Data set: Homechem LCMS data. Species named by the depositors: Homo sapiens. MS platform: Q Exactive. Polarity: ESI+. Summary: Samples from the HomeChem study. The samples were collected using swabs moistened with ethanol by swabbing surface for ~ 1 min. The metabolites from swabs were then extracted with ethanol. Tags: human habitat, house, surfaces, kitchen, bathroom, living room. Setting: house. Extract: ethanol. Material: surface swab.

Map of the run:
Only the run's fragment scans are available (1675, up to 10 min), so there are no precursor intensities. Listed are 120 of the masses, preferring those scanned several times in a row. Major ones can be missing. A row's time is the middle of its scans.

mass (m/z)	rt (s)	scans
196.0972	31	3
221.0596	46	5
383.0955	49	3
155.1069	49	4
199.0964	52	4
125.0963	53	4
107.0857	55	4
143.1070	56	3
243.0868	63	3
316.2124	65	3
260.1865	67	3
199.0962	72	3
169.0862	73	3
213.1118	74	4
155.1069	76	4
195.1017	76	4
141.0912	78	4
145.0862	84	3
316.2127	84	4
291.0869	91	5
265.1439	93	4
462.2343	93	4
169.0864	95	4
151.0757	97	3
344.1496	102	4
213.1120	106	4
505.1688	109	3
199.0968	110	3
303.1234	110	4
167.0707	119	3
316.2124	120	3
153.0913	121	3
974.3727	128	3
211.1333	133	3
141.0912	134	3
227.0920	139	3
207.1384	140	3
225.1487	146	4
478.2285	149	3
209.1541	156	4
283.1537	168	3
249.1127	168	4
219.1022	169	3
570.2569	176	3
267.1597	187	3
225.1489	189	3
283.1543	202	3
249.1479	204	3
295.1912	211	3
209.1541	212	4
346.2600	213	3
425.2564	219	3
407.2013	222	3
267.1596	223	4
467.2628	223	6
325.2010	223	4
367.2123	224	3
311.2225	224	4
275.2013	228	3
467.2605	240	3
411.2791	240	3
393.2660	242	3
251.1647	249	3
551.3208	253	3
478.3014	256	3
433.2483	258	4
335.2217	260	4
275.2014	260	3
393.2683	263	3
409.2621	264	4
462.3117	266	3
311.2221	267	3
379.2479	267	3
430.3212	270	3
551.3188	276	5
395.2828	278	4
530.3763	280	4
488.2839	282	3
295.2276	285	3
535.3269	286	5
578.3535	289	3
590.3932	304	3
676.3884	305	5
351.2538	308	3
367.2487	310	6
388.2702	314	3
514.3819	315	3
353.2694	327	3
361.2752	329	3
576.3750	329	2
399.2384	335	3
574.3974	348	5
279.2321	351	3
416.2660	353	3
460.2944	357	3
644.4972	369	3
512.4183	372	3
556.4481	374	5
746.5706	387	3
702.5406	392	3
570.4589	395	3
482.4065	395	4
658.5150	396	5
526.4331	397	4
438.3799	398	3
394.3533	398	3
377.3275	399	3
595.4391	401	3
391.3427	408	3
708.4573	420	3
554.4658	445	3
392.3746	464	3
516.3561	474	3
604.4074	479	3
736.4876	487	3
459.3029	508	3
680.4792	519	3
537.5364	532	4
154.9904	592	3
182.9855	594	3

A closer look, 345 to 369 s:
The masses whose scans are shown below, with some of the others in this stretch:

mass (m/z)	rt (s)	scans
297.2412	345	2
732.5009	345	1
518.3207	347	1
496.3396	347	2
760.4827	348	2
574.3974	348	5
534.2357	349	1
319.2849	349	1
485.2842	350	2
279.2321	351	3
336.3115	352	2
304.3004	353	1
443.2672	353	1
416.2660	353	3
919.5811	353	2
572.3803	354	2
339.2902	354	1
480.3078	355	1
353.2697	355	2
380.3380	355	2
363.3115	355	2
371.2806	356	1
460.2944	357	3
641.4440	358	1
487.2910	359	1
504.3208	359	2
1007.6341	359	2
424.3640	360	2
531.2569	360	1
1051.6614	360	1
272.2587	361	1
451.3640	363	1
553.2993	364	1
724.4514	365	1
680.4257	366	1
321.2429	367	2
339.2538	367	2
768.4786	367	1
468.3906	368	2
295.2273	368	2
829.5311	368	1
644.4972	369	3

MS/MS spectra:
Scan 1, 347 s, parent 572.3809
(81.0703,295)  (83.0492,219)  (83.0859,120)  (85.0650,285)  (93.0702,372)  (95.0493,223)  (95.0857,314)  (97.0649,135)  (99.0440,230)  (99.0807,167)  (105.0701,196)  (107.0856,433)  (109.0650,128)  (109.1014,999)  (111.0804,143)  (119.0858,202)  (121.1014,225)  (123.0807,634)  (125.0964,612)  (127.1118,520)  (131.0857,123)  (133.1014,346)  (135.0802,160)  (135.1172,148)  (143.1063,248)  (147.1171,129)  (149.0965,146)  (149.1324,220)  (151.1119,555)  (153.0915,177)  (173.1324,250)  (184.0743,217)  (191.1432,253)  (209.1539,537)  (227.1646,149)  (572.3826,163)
C30H54NO9+; most likely C30H50O9 as [M+NH4]+. No structure assigned. A better scan would help confirm this.
Peaks:
- 572.3826 C30H54NO9+ (precursor)
- 227.1646 C13H23O3+
- 209.1539 C13H21O2+
- 191.1432 C13H19O+
- 173.1324 C13H17+
- 153.0915 C9H13O2+
- 151.1119 C10H15O+
- 149.1324 C11H17+
- 149.0965 C10H13O+
- 147.1171 C11H15+
- 143.1063 C8H15O2+
- 135.1172 C10H15+
- 133.1014 C10H13+
- 131.0857 C10H11+
- 127.1118 C8H15O+
- 123.0807 C8H11O+
- 119.0858 C9H11+
- 111.0804 C7H11O+
- 109.1014 C8H13+
- 109.0650 C7H9O+
- 107.0856 C8H11+
- 105.0701 C8H9+
- 99.0807 C6H11O+
- 99.0440 C5H7O2+
- 97.0649 C6H9O+
- 95.0857 C7H11+
- 95.0493 C6H7O+
- 93.0702 C7H9+
- 85.0650 C5H9O+
- 83.0859 C6H11+
- 83.0492 C5H7O+
- 81.0703 C6H9+

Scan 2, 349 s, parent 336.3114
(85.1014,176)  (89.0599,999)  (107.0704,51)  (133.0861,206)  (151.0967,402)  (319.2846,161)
Likely Triethylene Glycol Monododecyl Ether, CCCCCCCCCCCCOCCOCCOCCO or a close isomer (C18H38O4, [M+NH4]+). Class: Organooxygen compounds.
Peaks:
- 319.2846 C18H39O4+ loss of NH3
- 151.0967 C6H15O4+
- 107.0704 C4H11O3+
- 85.1014 C6H13+

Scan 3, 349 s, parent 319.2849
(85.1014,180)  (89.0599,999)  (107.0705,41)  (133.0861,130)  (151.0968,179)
Appears at about the same time as scan 2, and the two masses fit one molecule, C18H38O4, as [M+NH4]+ there and [M+H]+ here. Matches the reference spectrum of Triethylene Glycol Monododecyl Ether. Formula C18H38O4, ion [M+H]+, structure CCCCCCCCCCCCOCCOCCOCCO. Chain, branch and double-bond positions are not determined.
Peaks:
- 151.0968 C6H15O4+
- 107.0705 C4H11O3+
- 85.1014 C6H13+

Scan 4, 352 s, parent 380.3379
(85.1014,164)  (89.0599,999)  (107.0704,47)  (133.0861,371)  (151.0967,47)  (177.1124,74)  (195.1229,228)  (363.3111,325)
Likely 3,6,9,12-Tetraoxatetracosan-1-ol, CCCCCCCCCCCCOCCOCCOCCOCCO or a close isomer (C20H42O5, [M+NH4]+). Class: Organooxygen compounds.
Peaks:
- 363.3111 C20H43O5+ loss of NH3
- 195.1229 C8H19O5+
- 151.0967 C6H15O4+
- 107.0704 C4H11O3+
- 85.1014 C6H13+

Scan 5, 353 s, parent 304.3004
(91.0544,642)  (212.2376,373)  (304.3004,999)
[M]+ of C21H38N: Benzododecinium, CCCCCCCCCCCC[N+](C)(C)Cc1ccccc1, or an isomer much like it. Class: Benzene and substituted derivatives.
Peaks:
- 304.3004 C21H38N+ (precursor)
- 212.2376 C14H30N+ loss of C7H8
- 91.0544 C7H7+

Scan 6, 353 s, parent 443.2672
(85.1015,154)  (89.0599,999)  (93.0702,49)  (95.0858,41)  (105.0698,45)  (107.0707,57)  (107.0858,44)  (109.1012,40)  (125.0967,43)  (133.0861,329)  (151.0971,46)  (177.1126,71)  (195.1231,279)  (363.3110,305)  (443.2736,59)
Ion formula probably C20H43O8S+.
Chance of each structure for C20H42O8S [M+H]+:
- CCCCCCCCCCCCOCCOCCOCCOCCOS(=O)(=O)O, p=38%
- other, p=62%
Peaks:
- 363.3110 C20H43O5+ loss of SO3
- 195.1231 C8H19O5+
- 177.1126 C8H17O4+
- 151.0971 C6H15O4+
- 133.0861 C6H13O3+
- 109.1012 C8H13+
- 107.0858 C8H11+
- 107.0707 C4H11O3+
- 105.0698 C8H9+
- 95.0858 C7H11+
- 93.0702 C7H9+
- 89.0599 C4H9O2+
- 85.1015 C6H13+

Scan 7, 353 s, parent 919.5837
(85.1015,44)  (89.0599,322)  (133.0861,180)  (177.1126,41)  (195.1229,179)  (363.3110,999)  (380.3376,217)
Low-mass fragments fit 133.0861 C6H13O3+, 89.0599 C4H9O2+.

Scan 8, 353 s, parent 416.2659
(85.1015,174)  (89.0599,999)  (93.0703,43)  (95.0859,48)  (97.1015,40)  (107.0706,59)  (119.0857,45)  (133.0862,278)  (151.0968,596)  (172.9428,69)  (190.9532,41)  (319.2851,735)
Tentatively 2-[2-(2-dodecoxyethoxy)ethoxy]ethyl hydrogen sulfate, CCCCCCCCCCCCOCCOCCOCCOS(=O)(=O)O or a related isomer (C18H38O7S, [M+NH4]+). Class: Organic sulfuric acids and derivatives.
Peaks:
- 319.2851 C18H39O4+ loss of H3NO3S
- 151.0968 C6H15O4+
- 133.0862 C6H13O3+
- 119.0857 C9H11+
- 107.0706 C4H11O3+
- 97.1015 C7H13+
- 95.0859 C7H11+
- 93.0703 C7H9+
- 89.0599 C4H9O2+
- 85.1015 C6H13+

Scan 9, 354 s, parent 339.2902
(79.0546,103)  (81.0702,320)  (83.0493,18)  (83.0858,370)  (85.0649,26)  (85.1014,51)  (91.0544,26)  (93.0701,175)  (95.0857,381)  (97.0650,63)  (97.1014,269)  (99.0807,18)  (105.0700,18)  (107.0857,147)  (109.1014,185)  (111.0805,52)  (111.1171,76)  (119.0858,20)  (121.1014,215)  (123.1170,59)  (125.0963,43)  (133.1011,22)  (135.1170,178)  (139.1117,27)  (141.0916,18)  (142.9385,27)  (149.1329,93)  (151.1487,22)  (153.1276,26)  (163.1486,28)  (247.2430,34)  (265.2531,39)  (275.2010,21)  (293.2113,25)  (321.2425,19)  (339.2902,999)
The ion is C21H39O3+. Class: Glycerolipids.
Peaks:
- 339.2902 C21H39O3+ (precursor)
- 265.2531 C18H33O+ loss of C3H6O2
- 247.2430 C18H31+ loss of C3H8O3
- 163.1486 C12H19+
- 153.1276 C10H17O+
- 151.1487 C11H19+
- 149.1329 C11H17+
- 141.0916 C8H13O2+
- 139.1117 C9H15O+
- 135.1170 C10H15+
- 133.1011 C10H13+
- 123.1170 C9H15+
- 119.0858 C9H11+
- 111.1171 C8H15+
- 111.0805 C7H11O+
- 109.1014 C8H13+
- 107.0857 C8H11+
- 105.0700 C8H9+
- 99.0807 C6H11O+
- 97.1014 C7H13+
- 97.0650 C6H9O+
- 95.0857 C7H11+
- 93.0701 C7H9+
- 91.0544 C7H7+
- 85.1014 C6H13+
- 85.0649 C5H9O+
- 83.0858 C6H11+
- 83.0493 C5H7O+
- 81.0702 C6H9+
- 79.0546 C6H7+

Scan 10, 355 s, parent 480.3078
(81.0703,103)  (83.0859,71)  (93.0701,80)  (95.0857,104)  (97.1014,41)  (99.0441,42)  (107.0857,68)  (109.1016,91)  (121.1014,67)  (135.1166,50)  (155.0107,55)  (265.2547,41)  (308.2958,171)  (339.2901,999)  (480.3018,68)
LPE 18:1, C23H46NO7P, [M+H]+; lysophosphatidylethanolamine by its class-specific fragments.
Peaks:
- 339.2901 C21H39O3+
- 308.2958 C20H38NO+
- 155.0107 C3H8O5P+
- 135.1166 C10H15+
- 109.1016 C8H13+
- 107.0857 C8H11+
- 99.0441 C5H7O2+
- 97.1014 C7H13+
- 95.0857 C7H11+
- 93.0701 C7H9+
- 83.0859 C6H11+
- 81.0703 C6H9+

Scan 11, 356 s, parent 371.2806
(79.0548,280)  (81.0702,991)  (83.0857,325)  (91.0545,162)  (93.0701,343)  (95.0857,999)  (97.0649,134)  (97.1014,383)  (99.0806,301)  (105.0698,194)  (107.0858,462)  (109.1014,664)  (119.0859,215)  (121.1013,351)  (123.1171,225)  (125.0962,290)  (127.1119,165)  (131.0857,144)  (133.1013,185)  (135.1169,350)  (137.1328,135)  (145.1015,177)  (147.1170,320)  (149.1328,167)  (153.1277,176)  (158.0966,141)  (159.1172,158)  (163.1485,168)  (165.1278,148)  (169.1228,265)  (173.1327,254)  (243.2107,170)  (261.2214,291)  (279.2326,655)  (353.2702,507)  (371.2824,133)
A weak lead: MG 18:2;O, C21H38O5, [M+H]+.
Peaks:
- 371.2824 C21H39O5+ (precursor)
- 353.2702 C21H37O4+ loss of H2O
- 279.2326 C18H31O2+ loss of C3H8O3
- 261.2214 C18H29O+
- 243.2107 C18H27+
- 173.1327 C13H17+
- 169.1228 C10H17O2+
- 165.1278 C11H17O+
- 163.1485 C12H19+
- 159.1172 C12H15+
- 153.1277 C10H17O+
- 149.1328 C11H17+
- 147.1170 C11H15+
- 145.1015 C11H13+
- 137.1328 C10H17+
- 135.1169 C10H15+
- 133.1013 C10H13+
- 131.0857 C10H11+
- 127.1119 C8H15O+
- 123.1171 C9H15+
- 119.0859 C9H11+
- 109.1014 C8H13+
- 107.0858 C8H11+
- 105.0698 C8H9+
- 99.0806 C6H11O+
- 97.1014 C7H13+
- 97.0649 C6H9O+
- 95.0857 C7H11+
- 93.0701 C7H9+
- 91.0545 C7H7+
- 83.0857 C6H11+
- 81.0702 C6H9+
- 79.0548 C6H7+

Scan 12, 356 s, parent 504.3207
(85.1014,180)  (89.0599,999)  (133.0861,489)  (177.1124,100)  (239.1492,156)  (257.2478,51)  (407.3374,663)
Likely C12-alkyl-5-ethoxy-sulfate, CCCCCCCCCCCCOCCOCCOCCOCCOCCOS(=O)(=O)O or a close isomer (C22H46O9S, [M+NH4]+). Class: Organic sulfuric acids and derivatives.
Peaks:
- 407.3374 C22H47O6+ loss of H3NO3S
- 257.2478 C16H33O2+
- 239.1492 C10H23O6+
- 177.1124 C8H17O4+
- 133.0861 C6H13O3+
- 89.0599 C4H9O2+
- 85.1014 C6H13+

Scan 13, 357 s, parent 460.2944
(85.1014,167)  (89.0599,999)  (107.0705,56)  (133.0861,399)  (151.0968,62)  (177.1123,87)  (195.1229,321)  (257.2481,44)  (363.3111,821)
Likely CCCCCCCCCCCCOCCOCCOCCOCCOS(=O)(=O)O or a close isomer (C20H42O8S, [M+NH4]+). Class: Organic sulfuric acids and derivatives.
Peaks:
- 363.3111 C20H43O5+ loss of H3NO3S
- 257.2481 C16H33O2+
- 195.1229 C8H19O5+
- 177.1123 C8H17O4+
- 151.0968 C6H15O4+
- 133.0861 C6H13O3+
- 107.0705 C4H11O3+
- 89.0599 C4H9O2+
- 85.1014 C6H13+

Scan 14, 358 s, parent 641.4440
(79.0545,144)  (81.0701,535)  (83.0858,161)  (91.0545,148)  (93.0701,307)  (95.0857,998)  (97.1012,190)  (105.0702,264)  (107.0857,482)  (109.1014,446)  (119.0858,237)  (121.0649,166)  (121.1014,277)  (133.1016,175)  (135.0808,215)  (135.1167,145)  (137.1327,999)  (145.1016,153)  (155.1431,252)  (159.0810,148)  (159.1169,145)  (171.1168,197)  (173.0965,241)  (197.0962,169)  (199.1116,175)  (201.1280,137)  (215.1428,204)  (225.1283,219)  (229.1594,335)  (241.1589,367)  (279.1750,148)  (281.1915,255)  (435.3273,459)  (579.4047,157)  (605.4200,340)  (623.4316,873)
Ion formula probably C39H61O7+. Another ion of the same compound would help confirm this.
Peaks:
- 623.4316 C39H59O6+ loss of H2O
- 605.4200 C39H57O5+ loss of 2 H2O
- 579.4047 C37H55O5+ loss of C2H6O2
- 435.3273 C30H43O2+
- 281.1915 C20H25O+
- 279.1750 C20H23O+
- 241.1589 C17H21O+
- 229.1594 C16H21O+
- 225.1283 C16H17O+
- 215.1428 C15H19O+
- 201.1280 C14H17O+
- 199.1116 C14H15O+
- 197.0962 C14H13O+
- 173.0965 C12H13O+
- 171.1168 C13H15+
- 159.1169 C12H15+
- 159.0810 C11H11O+
- 155.1431 C10H19O+
- 145.1016 C11H13+
- 137.1327 C10H17+
- 135.1167 C10H15+
- 133.1016 C10H13+
- 121.0649 C8H9O+
- 119.0858 C9H11+
- 109.1014 C8H13+
- 107.0857 C8H11+
- 105.0702 C8H9+
- 97.1012 C7H13+
- 95.0857 C7H11+
- 93.0701 C7H9+
- 91.0545 C7H7+
- 83.0858 C6H11+
- 81.0701 C6H9+
- 79.0545 C6H7+

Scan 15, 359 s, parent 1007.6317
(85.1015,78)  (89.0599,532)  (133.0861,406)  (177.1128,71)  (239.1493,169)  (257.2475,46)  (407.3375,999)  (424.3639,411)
Low-mass fragments fit 133.0861 C6H13O3+, 89.0599 C4H9O2+, 85.1015 C6H13+.

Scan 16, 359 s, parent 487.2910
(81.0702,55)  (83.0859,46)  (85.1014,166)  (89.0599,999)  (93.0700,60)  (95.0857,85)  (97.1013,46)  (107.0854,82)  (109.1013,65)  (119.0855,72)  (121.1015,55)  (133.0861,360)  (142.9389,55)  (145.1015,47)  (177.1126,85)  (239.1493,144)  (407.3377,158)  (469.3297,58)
Tentatively C12-alkyl-5-ethoxy-sulfate, CCCCCCCCCCCCOCCOCCOCCOCCOCCOS(=O)(=O)O or a related isomer (C22H46O9S, [M+H]+). Class: Organic sulfuric acids and derivatives.
Peaks:
- 407.3377 C22H47O6+ loss of SO3
- 239.1493 C10H23O6+
- 177.1126 C8H17O4+
- 145.1015 C11H13+
- 133.0861 C6H13O3+
- 119.0855 C9H11+
- 109.1013 C8H13+
- 107.0854 C8H11+
- 97.1013 C7H13+
- 95.0857 C7H11+
- 93.0700 C7H9+
- 89.0599 C4H9O2+
- 85.1014 C6H13+
- 83.0859 C6H11+
- 81.0702 C6H9+

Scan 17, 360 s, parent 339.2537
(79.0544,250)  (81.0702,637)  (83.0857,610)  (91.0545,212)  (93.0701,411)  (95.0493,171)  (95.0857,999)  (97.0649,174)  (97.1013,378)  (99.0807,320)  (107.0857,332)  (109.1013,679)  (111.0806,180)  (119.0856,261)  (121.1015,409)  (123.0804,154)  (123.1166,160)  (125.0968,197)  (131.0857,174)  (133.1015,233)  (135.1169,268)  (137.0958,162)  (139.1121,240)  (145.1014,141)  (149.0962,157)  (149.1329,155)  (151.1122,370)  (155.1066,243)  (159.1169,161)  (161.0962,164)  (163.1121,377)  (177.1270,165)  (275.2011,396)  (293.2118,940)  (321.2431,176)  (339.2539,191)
A weak lead: FA 18:3;O2 ethyl ester, C20H34O4, [M+H]+.
Peaks:
- 339.2539 C20H35O4+ (precursor)
- 321.2431 C20H33O3+ loss of H2O
- 293.2118 C18H29O3+ loss of C2H6O
- 275.2011 C18H27O2+
- 177.1270 C12H17O+
- 163.1121 C11H15O+
- 161.0962 C11H13O+
- 159.1169 C12H15+
- 155.1066 C9H15O2+
- 151.1122 C10H15O+
- 149.1329 C11H17+
- 149.0962 C10H13O+
- 145.1014 C11H13+
- 139.1121 C9H15O+
- 137.0958 C9H13O+
- 135.1169 C10H15+
- 133.1015 C10H13+
- 131.0857 C10H11+
- 123.1166 C9H15+
- 123.0804 C8H11O+
- 119.0856 C9H11+
- 111.0806 C7H11O+
- 109.1013 C8H13+
- 107.0857 C8H11+
- 99.0807 C6H11O+
- 97.1013 C7H13+
- 97.0649 C6H9O+
- 95.0857 C7H11+
- 95.0493 C6H7O+
- 93.0701 C7H9+
- 91.0545 C7H7+
- 83.0857 C6H11+
- 81.0702 C6H9+
- 79.0544 C6H7+

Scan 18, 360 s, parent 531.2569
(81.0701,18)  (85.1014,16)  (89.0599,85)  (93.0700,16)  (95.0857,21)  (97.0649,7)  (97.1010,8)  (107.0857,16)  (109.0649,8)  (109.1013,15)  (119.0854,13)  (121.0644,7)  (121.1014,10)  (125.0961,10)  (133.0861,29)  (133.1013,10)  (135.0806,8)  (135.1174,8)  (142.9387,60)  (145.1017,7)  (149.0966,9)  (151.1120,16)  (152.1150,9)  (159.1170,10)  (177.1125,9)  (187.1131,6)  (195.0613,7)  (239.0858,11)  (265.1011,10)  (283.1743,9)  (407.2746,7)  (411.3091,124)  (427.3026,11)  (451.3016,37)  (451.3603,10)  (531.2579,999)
Appears at about the same time as scan 12, and the two masses fit one molecule, C22H46O9S, as [M+NH4]+ there and [M+2Na-H]+ here. Without that clue: Mass differences fit SO3 to 451.3016. Low-mass fragments fit 159.1170 C12H15+, 151.1120 C10H15O+, 149.0966 C10H13O+, 145.1017 C11H13+, 135.1174 C10H15+, 133.1013 C10H13+, 133.0861 C6H13O3+, 119.0854 C9H11+, 109.1013 C8H13+, 109.0649 C7H9O+, 107.0857 C8H11+, 97.1010 C7H13+, 97.0649 C6H9O+, 95.0857 C7H11+, 93.0700 C7H9+, 89.0599 C4H9O2+, 85.1014 C6H13+, 81.0701 C6H9+.

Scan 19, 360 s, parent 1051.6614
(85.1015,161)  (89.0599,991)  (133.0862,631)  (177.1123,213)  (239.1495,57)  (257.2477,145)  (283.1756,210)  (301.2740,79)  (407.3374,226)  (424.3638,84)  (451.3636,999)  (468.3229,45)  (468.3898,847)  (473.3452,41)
Low-mass fragments fit 133.0862 C6H13O3+, 89.0599 C4H9O2+, 85.1015 C6H13+.

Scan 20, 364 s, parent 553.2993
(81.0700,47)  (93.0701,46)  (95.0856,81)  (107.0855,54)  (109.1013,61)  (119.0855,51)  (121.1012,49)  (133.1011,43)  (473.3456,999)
C24H50NaO10S+; most likely C24H50O10S as [M+Na]+. No structure assigned. Another ion of the same compound would help confirm this.
Peaks:
- 473.3456 C24H50NaO7+ loss of SO3
- 133.1011 C10H13+
- 119.0855 C9H11+
- 109.1013 C8H13+
- 107.0855 C8H11+
- 95.0856 C7H11+
- 93.0701 C7H9+
- 81.0700 C6H9+

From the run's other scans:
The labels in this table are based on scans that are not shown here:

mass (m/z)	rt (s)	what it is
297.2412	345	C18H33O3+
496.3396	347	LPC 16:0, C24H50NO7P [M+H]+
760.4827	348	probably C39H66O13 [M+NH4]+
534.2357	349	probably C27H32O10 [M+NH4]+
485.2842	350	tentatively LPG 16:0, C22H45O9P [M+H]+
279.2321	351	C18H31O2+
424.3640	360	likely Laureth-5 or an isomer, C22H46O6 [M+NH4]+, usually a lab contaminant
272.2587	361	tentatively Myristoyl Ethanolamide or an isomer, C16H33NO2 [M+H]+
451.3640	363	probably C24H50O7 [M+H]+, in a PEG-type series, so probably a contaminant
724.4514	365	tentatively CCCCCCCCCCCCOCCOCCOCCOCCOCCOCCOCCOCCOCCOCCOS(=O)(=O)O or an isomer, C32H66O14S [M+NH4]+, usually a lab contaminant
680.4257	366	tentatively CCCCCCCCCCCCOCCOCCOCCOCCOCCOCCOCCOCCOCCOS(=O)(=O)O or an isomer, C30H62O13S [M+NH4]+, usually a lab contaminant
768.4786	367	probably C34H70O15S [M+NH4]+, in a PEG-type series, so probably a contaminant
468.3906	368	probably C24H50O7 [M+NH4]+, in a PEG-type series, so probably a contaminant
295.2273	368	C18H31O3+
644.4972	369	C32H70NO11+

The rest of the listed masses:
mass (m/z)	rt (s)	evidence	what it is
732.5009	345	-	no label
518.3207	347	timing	probably [M+Na]+ of the molecule that gives 496.3396 (LPC 16:0)
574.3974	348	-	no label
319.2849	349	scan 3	putatively Triethylene Glycol Monododecyl Ether or an isomer, C18H38O4 [M+H]+, usually a lab contaminant
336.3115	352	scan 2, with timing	probably [M+NH4]+ of the molecule that gives 319.2849 (putatively Triethylene Glycol Monododecyl Ether or an isomer), usually a lab contaminant
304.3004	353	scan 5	Benzododecinium or an isomer, C21H38N [M]+, usually a lab contaminant
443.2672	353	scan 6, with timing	probably [M+H]+ of the molecule that gives 460.2944 (likely CCCCCCCCCCCCOCCOCCOCCOCCOS(=O)(=O)O or an isomer), usually a lab contaminant
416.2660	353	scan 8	tentatively 2-[2-(2-dodecoxyethoxy)ethoxy]ethyl hydrogen sulfate or an isomer, C18H38O7S [M+NH4]+, usually a lab contaminant
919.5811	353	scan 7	no label
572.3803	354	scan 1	probably C30H50O9 [M+NH4]+
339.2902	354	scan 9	C21H39O3+
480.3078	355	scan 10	LPE 18:1, C23H46NO7P [M+H]+
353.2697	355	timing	probably [M+H-H2O]+ of the molecule that gives 371.2806 (tentatively MG 18:2;O)
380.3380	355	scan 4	likely 3,6,9,12-Tetraoxatetracosan-1-ol or an isomer, C20H42O5 [M+NH4]+, usually a lab contaminant
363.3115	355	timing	probably [M+H]+ of the molecule that gives 380.3380 (likely 3,6,9,12-Tetraoxatetracosan-1-ol or an isomer), usually a lab contaminant
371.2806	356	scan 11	tentatively MG 18:2;O, C21H38O5 [M+H]+
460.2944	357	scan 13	likely CCCCCCCCCCCCOCCOCCOCCOCCOS(=O)(=O)O or an isomer, C20H42O8S [M+NH4]+, usually a lab contaminant
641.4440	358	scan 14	tentatively C39H61O7+
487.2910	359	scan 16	tentatively C12-alkyl-5-ethoxy-sulfate or an isomer, C22H46O9S [M+H]+, usually a lab contaminant
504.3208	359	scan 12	likely C12-alkyl-5-ethoxy-sulfate or an isomer, C22H46O9S [M+NH4]+, usually a lab contaminant
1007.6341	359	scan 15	no label
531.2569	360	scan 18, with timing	probably [M+2Na-H]+ of the molecule that gives 504.3208 (likely C12-alkyl-5-ethoxy-sulfate or an isomer), usually a lab contaminant
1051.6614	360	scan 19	no label
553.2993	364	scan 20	probably C24H50O10S [M+Na]+
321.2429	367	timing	probably [M+H-H2O]+ of the molecule that gives 339.2538 (tentatively FA 18:3;O2 ethyl ester)
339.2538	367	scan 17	tentatively FA 18:3;O2 ethyl ester, C20H34O4 [M+H]+
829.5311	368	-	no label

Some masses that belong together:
- At 347 s, 2 masses probably come from one molecule, LPC 16:0 (C24H50NO7P): 496.3396 [M+H]+ and 518.3207 [M+Na]+.
- At 349 s, 2 masses probably come from one molecule, putatively Triethylene Glycol Monododecyl Ether or an isomer (C18H38O4), usually a lab contaminant: 319.2849 [M+H]+ and 336.3115 [M+NH4]+.
- At 355 s, 2 masses probably come from one molecule, likely 3,6,9,12-Tetraoxatetracosan-1-ol or an isomer (C20H42O5), usually a lab contaminant: 380.3380 [M+NH4]+ and 363.3115 [M+H]+.
- At 356 s, 2 masses probably come from one molecule, tentatively MG 18:2;O (C21H38O5): 371.2806 [M+H]+ and 353.2697 [M+H-H2O]+.
- At 357 s, 2 masses probably come from one molecule, likely CCCCCCCCCCCCOCCOCCOCCOCCOS(=O)(=O)O or an isomer (C20H42O8S), usually a lab contaminant: 460.2944 [M+NH4]+ and 443.2672 [M+H]+.
- At 359 s, 2 masses probably come from one molecule, likely C12-alkyl-5-ethoxy-sulfate or an isomer (C22H46O9S), usually a lab contaminant: 504.3208 [M+NH4]+ and 531.2569 [M+2Na-H]+.
- At 367 s, 2 masses probably come from one molecule, tentatively FA 18:3;O2 ethyl ester (C20H34O4): 339.2538 [M+H]+ and 321.2429 [M+H-H2O]+.